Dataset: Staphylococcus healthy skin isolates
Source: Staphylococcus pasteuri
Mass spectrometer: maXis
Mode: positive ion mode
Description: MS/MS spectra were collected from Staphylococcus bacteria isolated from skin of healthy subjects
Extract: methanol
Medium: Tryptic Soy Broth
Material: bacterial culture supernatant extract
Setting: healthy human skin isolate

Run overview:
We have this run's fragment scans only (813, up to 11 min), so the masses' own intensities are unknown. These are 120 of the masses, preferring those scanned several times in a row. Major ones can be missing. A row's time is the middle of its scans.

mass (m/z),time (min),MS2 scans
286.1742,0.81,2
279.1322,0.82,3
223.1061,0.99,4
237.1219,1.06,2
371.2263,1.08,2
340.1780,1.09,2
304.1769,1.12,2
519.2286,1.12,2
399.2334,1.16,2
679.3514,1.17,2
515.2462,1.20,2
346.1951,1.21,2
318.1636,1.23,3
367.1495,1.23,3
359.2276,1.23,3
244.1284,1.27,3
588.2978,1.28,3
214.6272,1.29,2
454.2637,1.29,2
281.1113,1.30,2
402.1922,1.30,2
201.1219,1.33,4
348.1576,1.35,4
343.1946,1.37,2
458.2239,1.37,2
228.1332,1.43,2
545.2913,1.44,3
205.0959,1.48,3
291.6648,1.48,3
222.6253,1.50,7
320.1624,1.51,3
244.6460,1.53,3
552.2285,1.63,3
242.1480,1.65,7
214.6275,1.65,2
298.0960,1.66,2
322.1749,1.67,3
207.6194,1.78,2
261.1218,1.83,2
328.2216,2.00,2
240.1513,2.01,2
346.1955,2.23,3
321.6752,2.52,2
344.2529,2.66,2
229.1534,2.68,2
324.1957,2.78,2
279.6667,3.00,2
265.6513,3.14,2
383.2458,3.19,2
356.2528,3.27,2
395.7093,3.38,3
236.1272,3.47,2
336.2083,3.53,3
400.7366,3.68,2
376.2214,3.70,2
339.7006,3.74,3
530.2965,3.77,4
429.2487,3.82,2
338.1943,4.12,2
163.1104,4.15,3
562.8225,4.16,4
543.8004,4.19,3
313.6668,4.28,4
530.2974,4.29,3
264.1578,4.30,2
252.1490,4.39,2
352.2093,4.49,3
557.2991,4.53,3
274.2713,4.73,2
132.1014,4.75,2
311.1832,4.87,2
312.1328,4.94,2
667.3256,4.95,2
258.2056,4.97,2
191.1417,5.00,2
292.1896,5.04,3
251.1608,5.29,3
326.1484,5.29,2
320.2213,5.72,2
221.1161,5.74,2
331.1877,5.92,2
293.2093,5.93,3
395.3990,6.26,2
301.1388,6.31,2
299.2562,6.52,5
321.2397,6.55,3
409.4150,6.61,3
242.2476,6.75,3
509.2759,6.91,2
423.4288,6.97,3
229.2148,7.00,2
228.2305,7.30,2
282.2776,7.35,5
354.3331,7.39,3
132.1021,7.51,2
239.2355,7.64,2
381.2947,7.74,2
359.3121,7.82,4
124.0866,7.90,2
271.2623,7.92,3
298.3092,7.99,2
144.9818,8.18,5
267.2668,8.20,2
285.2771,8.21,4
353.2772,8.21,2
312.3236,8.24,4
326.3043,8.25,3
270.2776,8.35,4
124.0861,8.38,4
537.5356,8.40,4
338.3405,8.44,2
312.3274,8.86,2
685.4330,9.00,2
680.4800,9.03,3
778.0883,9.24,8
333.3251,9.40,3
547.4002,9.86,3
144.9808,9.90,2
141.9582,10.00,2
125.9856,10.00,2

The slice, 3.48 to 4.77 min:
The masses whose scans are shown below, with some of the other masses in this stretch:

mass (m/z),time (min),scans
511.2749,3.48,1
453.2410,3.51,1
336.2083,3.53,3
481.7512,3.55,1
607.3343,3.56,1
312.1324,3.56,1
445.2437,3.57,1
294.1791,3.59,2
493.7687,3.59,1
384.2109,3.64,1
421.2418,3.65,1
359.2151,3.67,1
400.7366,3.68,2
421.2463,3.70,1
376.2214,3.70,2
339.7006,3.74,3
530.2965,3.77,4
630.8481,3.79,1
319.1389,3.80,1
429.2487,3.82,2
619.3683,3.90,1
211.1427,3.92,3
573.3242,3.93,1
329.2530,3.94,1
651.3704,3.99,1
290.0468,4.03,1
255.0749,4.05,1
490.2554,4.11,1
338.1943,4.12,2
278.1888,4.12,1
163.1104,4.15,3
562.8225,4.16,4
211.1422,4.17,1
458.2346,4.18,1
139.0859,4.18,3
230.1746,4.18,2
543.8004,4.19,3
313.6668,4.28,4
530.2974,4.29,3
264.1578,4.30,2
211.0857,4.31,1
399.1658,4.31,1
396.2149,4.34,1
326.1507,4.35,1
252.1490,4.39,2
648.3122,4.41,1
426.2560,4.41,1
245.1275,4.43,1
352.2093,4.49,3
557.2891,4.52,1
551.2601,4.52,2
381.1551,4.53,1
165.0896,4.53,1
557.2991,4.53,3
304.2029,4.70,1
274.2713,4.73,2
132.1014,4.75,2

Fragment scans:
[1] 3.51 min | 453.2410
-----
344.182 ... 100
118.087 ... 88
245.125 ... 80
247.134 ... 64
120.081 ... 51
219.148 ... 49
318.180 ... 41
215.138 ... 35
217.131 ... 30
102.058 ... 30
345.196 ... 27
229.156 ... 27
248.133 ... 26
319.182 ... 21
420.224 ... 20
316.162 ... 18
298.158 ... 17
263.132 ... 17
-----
By mass alone: 118.087 C5H12NO2+. Formula candidates: C23H37N2O5S+ 0.30.

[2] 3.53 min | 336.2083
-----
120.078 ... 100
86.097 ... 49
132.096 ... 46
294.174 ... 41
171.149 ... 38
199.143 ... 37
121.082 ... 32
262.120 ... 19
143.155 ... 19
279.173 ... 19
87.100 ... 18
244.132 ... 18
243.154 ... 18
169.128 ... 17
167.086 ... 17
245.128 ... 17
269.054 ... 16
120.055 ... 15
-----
By mass alone: 143.155 C8H19N2+, 86.097 C5H12N+. Often a marker: 86.097 (leucine or isoleucine immonium); isomers are possible.

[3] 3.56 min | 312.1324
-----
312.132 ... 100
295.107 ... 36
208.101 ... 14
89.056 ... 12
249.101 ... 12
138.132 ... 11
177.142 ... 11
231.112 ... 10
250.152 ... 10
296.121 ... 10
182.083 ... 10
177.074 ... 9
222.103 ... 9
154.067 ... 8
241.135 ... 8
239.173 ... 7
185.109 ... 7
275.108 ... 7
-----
Tentative composition C17H18N3O3+. A better scan would help confirm this.
Peaks:
- 312.132: precursor
- 295.107: C17H15N2O3+ (loss of NH3)
- 249.101: C16H13N2O+ (loss of CH5NO2)
- 241.135: C15H17N2O+ (loss of C2HNO2)
- 231.112: C13H15N2O2+ (loss of C4H3NO)
- 222.103: C14H12N3+ (loss of C3H6O3)
- 185.109: C12H13N2+
- 154.067: C11H8N+

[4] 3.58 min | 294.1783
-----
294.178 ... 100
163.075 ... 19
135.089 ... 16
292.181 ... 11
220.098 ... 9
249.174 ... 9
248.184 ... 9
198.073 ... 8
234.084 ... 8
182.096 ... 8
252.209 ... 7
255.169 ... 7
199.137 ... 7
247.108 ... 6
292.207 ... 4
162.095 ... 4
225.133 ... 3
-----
Tentative composition C15H24N3O3+. A better scan would help confirm this.
Peaks:
- 294.178: precursor
- 255.169: C13H23N2O3+ (loss of C2HN)
- 220.098: C12H14NO3+ (loss of C3H10N2)
- 182.096: C13H12N+
- 163.075: C10H11O2+

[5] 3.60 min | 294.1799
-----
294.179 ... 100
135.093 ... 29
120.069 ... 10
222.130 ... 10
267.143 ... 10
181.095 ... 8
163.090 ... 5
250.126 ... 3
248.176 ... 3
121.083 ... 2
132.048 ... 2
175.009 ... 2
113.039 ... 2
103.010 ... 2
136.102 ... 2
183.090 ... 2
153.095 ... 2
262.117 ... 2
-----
Tentative composition C15H24N3O3+.
Peaks:
- 294.179: precursor
- 248.176: C14H22N3O+ (loss of CH2O2)
- 183.090: C12H11N2+
- 181.095: C9H13N2O2+
- 135.093: C8H11N2+
- 113.039: C9H5+

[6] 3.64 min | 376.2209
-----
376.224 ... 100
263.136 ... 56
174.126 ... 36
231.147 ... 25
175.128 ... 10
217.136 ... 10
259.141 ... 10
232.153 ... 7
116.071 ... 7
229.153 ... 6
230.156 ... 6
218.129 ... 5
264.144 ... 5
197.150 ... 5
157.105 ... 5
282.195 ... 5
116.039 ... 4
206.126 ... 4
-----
Tentative composition C20H30N3O4+. Likely class: Carboxylic acids and derivatives. A better scan would help confirm this.
Peaks:
- 376.224: precursor
- 282.195: C18H24N3+ (loss of C2H6O4)
- 263.136: C14H19N2O3+
- 231.147: C14H19N2O+
- 230.156: C15H20NO+
- 229.153: C11H21N2O3+
- 218.129: C12H16N3O+
- 174.126: C12H16N+
- 116.071: C5H10NO2+

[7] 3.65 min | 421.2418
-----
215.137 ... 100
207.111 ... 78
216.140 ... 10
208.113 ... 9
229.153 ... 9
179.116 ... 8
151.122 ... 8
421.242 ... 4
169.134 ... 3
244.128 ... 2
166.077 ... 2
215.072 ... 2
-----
Likely formula C21H32N4O5 ([M+H]+, ion C21H33N4O5+). Likely class: Carboxylic acids and derivatives.
Peaks:
- 421.242: precursor
- 229.153: C11H21N2O3+
- 215.137: C10H19N2O3+
- 179.116: C10H15N2O+
- 151.122: C9H15N2+

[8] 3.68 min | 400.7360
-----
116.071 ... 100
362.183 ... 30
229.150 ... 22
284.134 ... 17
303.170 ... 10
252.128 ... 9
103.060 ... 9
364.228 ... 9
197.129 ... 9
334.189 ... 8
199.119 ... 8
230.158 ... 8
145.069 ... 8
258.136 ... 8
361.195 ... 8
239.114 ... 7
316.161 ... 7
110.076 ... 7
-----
By mass alone: 116.071 C5H10NO2+.

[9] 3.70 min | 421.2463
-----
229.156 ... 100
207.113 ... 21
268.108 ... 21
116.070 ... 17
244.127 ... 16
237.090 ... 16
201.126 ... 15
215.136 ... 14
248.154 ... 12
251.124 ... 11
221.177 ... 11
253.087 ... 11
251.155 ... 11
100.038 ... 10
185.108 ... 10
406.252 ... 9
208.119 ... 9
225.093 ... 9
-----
Likely formula C21H32N4O5 ([M+H]+, ion C21H33N4O5+). A better scan would help confirm this.
Peaks:
- 244.127: C10H18N3O4+
- 207.113: C11H15N2O2+
- 201.126: C14H17O+
- 185.108: C12H13N2+
- 116.070: C5H10NO2+

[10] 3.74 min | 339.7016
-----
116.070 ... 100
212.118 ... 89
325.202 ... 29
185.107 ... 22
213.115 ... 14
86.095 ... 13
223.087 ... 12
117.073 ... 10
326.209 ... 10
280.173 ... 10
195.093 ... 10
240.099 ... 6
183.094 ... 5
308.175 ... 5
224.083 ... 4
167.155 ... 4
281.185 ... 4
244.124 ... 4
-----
By mass alone: 116.070 C5H10NO2+, 86.095 C5H12N+.

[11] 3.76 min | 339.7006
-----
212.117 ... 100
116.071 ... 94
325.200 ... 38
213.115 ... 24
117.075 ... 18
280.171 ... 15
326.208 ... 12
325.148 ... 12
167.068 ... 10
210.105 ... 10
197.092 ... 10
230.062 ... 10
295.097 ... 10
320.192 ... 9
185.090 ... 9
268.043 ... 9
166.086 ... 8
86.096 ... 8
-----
By mass alone: 116.071 C5H10NO2+, 86.096 C5H12N+.

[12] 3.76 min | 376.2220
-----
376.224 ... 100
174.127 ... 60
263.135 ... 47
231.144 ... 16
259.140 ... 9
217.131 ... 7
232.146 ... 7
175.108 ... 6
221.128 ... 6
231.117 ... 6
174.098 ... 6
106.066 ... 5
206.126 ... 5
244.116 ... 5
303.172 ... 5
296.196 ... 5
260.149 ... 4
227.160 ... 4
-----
Tentative composition C20H30N3O4+. Likely class: Carboxylic acids and derivatives. A better scan would help confirm this.
Peaks:
- 376.224: precursor
- 303.172: C17H23N2O3+ (loss of C3H7NO)
- 296.196: C15H26N3O3+ (loss of C5H4O)
- 231.117: C18H15+
- 221.128: C12H17N2O2+
- 217.131: C13H17N2O+
- 175.108: C7H15N2O3+
- 174.127: C12H16N+
- 106.066: C7H8N+

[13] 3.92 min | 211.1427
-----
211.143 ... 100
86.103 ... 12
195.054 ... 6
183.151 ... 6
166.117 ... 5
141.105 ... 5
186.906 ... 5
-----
Tentative composition C11H19N2O2+. A better scan would help confirm this.

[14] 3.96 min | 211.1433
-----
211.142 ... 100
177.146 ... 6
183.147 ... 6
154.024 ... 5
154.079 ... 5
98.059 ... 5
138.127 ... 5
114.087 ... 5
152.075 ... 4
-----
Tentative composition C11H19N2O2+.

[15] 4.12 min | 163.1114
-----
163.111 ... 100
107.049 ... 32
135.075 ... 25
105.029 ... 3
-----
The ion is C11H15O+. A better scan would help confirm this.
Peaks:
- 163.111: precursor
- 107.049: C7H7O+ (loss of C4H8)

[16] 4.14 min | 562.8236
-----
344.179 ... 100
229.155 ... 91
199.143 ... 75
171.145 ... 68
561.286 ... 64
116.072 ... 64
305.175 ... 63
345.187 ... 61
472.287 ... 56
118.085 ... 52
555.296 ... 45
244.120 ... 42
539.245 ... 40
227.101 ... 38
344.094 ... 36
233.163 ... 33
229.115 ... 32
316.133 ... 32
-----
By mass alone: 118.085 C5H12NO2+, 116.072 C5H10NO2+.

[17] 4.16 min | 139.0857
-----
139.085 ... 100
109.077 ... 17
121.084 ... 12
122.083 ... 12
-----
Likely formula C7H10N2O ([M+H]+, ion C7H11N2O+).
Peaks:
- 139.085: precursor
- 109.077: C6H9N2+ (loss of CH2O)

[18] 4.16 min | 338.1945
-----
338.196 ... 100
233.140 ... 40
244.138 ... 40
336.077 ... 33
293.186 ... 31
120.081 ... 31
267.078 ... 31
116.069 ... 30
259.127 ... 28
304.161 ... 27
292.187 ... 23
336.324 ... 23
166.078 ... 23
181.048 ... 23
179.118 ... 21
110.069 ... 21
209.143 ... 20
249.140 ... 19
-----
Tentative composition C18H28NO5+. A better scan would help confirm this.

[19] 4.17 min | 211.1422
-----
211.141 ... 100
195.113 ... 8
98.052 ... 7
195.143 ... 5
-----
Tentative composition C11H19N2O2+. A better scan would help confirm this.

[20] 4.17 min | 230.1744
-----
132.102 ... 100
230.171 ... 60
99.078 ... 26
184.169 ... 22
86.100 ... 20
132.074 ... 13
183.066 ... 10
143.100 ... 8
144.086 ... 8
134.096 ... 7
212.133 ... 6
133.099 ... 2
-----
Mass differences fit CH2O2 to 184.169. Formula candidates: C12H24NO3+ 0.50. The first would be C12H23NO3 as [M+H]+. Under C12H24NO3+: assigned product ions: 184.169 C11H22NO+, 134.096 C9H12N+, 132.102 C6H14NO2+.

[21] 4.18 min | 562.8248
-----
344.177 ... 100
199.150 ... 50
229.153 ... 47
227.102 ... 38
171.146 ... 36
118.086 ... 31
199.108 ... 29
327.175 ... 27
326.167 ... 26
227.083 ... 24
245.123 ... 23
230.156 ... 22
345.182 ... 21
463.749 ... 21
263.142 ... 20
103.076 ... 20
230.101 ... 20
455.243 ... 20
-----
By mass alone: 118.086 C5H12NO2+.

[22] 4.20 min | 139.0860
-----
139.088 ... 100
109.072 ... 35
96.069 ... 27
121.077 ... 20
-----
Likely formula C7H10N2O ([M+H]+, ion C7H11N2O+).
Peaks:
- 139.088: precursor
- 121.077: C7H9N2+ (loss of H2O)
Chance of each structure for C7H10N2O [M+H]+:
- 4,4a,5,8-tetrahydro-2H-pyrido[2,3-d][1,3]oxazine, C1=CNC2=NCOCC2C1 0.10
- 1-methyl-4-(oxiran-2-ylmethyl)imidazole, Cn1cnc(CC2CO2)c1 0.04
- 4-methyl-1-[[(2R)-oxiran-2-yl]methyl]imidazole, Cc1cn(CC2CO2)cn1 0.03
- 1-methyl-5-(oxiran-2-ylmethyl)pyrazole, Cn1nccc1CC1CO1 0.03
- not listed 0.80

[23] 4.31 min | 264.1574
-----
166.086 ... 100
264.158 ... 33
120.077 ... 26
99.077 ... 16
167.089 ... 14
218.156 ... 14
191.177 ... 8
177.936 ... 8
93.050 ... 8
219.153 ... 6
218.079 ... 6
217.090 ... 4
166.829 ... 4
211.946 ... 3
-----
[M+H]+ of C15H21NO3; a weak lead is Phe-C6:0, CCCCCC(=O)NC(Cc1ccccc1)C(=O)O or something close to it. A better scan would help confirm this.
Peaks:
- 264.158: precursor
- 218.156: C14H20NO+ (loss of CH2O2)
- 166.086: C9H12NO2+ (loss of C6H10O)
Chance of each structure for C15H21NO3 [M+H]+:
- Phe-C6:0, CCCCCC(=O)NC(Cc1ccccc1)C(=O)O 0.37
- 2-(4-methylpentanoylamino)-3-phenylpropanoic acid, CC(C)CCC(=O)NC(Cc1ccccc1)C(=O)O 0.12
- not listed 0.51

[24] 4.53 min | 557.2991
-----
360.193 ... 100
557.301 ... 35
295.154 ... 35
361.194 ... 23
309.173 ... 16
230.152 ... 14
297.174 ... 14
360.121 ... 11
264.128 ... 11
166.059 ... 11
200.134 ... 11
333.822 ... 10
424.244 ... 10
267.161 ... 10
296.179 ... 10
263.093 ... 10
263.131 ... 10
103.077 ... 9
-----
Likely formula C29H40N4O7 ([M+H]+, ion C29H41N4O7+). A better scan would help confirm this.
Peaks:
- 557.301: precursor
- 360.121: C17H18N3O6+
- 297.174: C10H25N4O6+
- 166.059: C7H8N3O2+
- 103.077: C5H11O2+

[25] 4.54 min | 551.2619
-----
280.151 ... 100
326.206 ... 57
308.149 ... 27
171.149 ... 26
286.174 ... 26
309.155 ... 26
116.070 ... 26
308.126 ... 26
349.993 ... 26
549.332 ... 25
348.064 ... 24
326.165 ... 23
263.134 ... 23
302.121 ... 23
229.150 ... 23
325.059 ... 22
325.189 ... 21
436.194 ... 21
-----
Likely formula C28H34N6O6 ([M+H]+, ion C28H35N6O6+). Likely class: Carboxylic acids and derivatives. A better scan would help confirm this.
Peaks:
- 436.194: C23H26N5O4+
- 348.064: C18H10N3O5+
- 326.165: C22H20N3+
- 325.059: C15H9N4O5+
- 309.155: C14H21N4O4+
- 280.151: C10H22N3O6+
- 263.134: C9H19N4O5+
- 171.149: C9H19N2O+
- 116.070: C5H10NO2+

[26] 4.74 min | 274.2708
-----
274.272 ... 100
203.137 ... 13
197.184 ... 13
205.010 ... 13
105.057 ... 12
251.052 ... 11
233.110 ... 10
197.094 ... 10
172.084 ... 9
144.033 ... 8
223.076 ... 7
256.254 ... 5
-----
Tentative composition C16H36NO2+. A better scan would help confirm this.

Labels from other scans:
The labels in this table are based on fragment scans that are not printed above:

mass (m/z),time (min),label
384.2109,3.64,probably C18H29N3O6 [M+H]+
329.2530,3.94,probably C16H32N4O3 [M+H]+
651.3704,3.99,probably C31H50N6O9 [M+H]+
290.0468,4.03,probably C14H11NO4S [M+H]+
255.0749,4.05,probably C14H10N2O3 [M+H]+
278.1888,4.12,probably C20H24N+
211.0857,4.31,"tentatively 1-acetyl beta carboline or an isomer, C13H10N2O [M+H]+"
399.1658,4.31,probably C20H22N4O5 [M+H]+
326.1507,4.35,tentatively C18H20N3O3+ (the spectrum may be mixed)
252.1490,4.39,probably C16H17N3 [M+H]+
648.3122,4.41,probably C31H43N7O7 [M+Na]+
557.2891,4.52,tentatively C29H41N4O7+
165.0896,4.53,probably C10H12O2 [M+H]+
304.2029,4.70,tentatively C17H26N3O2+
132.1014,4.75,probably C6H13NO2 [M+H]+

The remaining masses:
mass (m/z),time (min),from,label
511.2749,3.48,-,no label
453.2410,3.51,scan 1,no label
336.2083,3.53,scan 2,no label
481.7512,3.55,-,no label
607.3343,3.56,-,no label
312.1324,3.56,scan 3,tentatively C17H18N3O3+
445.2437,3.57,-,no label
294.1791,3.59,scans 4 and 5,tentatively C15H24N3O3+
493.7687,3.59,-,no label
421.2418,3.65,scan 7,probably C21H32N4O5 [M+H]+
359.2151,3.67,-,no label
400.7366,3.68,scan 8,no label
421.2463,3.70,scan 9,probably C21H32N4O5 [M+H]+
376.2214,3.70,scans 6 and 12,tentatively C20H30N3O4+
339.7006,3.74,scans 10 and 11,no label
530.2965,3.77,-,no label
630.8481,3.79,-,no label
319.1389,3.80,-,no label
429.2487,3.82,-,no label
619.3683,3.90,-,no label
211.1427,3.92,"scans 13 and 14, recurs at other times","tentatively C11H19N2O2+ (perhaps background, or a peak's tail)"
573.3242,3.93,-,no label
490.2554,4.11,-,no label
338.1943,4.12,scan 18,tentatively C18H28NO5+
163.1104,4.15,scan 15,probably C11H15O+
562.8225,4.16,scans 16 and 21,no label
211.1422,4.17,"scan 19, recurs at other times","tentatively C11H19N2O2+ (perhaps background, or a peak's tail)"
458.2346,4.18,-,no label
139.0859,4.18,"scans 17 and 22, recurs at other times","probably C7H10N2O [M+H]+ (perhaps background, or a peak's tail)"
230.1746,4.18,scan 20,no label
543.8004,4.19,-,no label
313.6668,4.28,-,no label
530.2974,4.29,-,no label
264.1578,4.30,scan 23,"tentatively Phe-C6:0 or an isomer, C15H21NO3 [M+H]+"
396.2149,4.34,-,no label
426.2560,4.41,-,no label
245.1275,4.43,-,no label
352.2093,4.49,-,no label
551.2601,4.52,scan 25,probably C28H34N6O6 [M+H]+
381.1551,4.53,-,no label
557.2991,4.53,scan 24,probably C29H40N4O7 [M+H]+
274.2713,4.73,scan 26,tentatively C16H36NO2+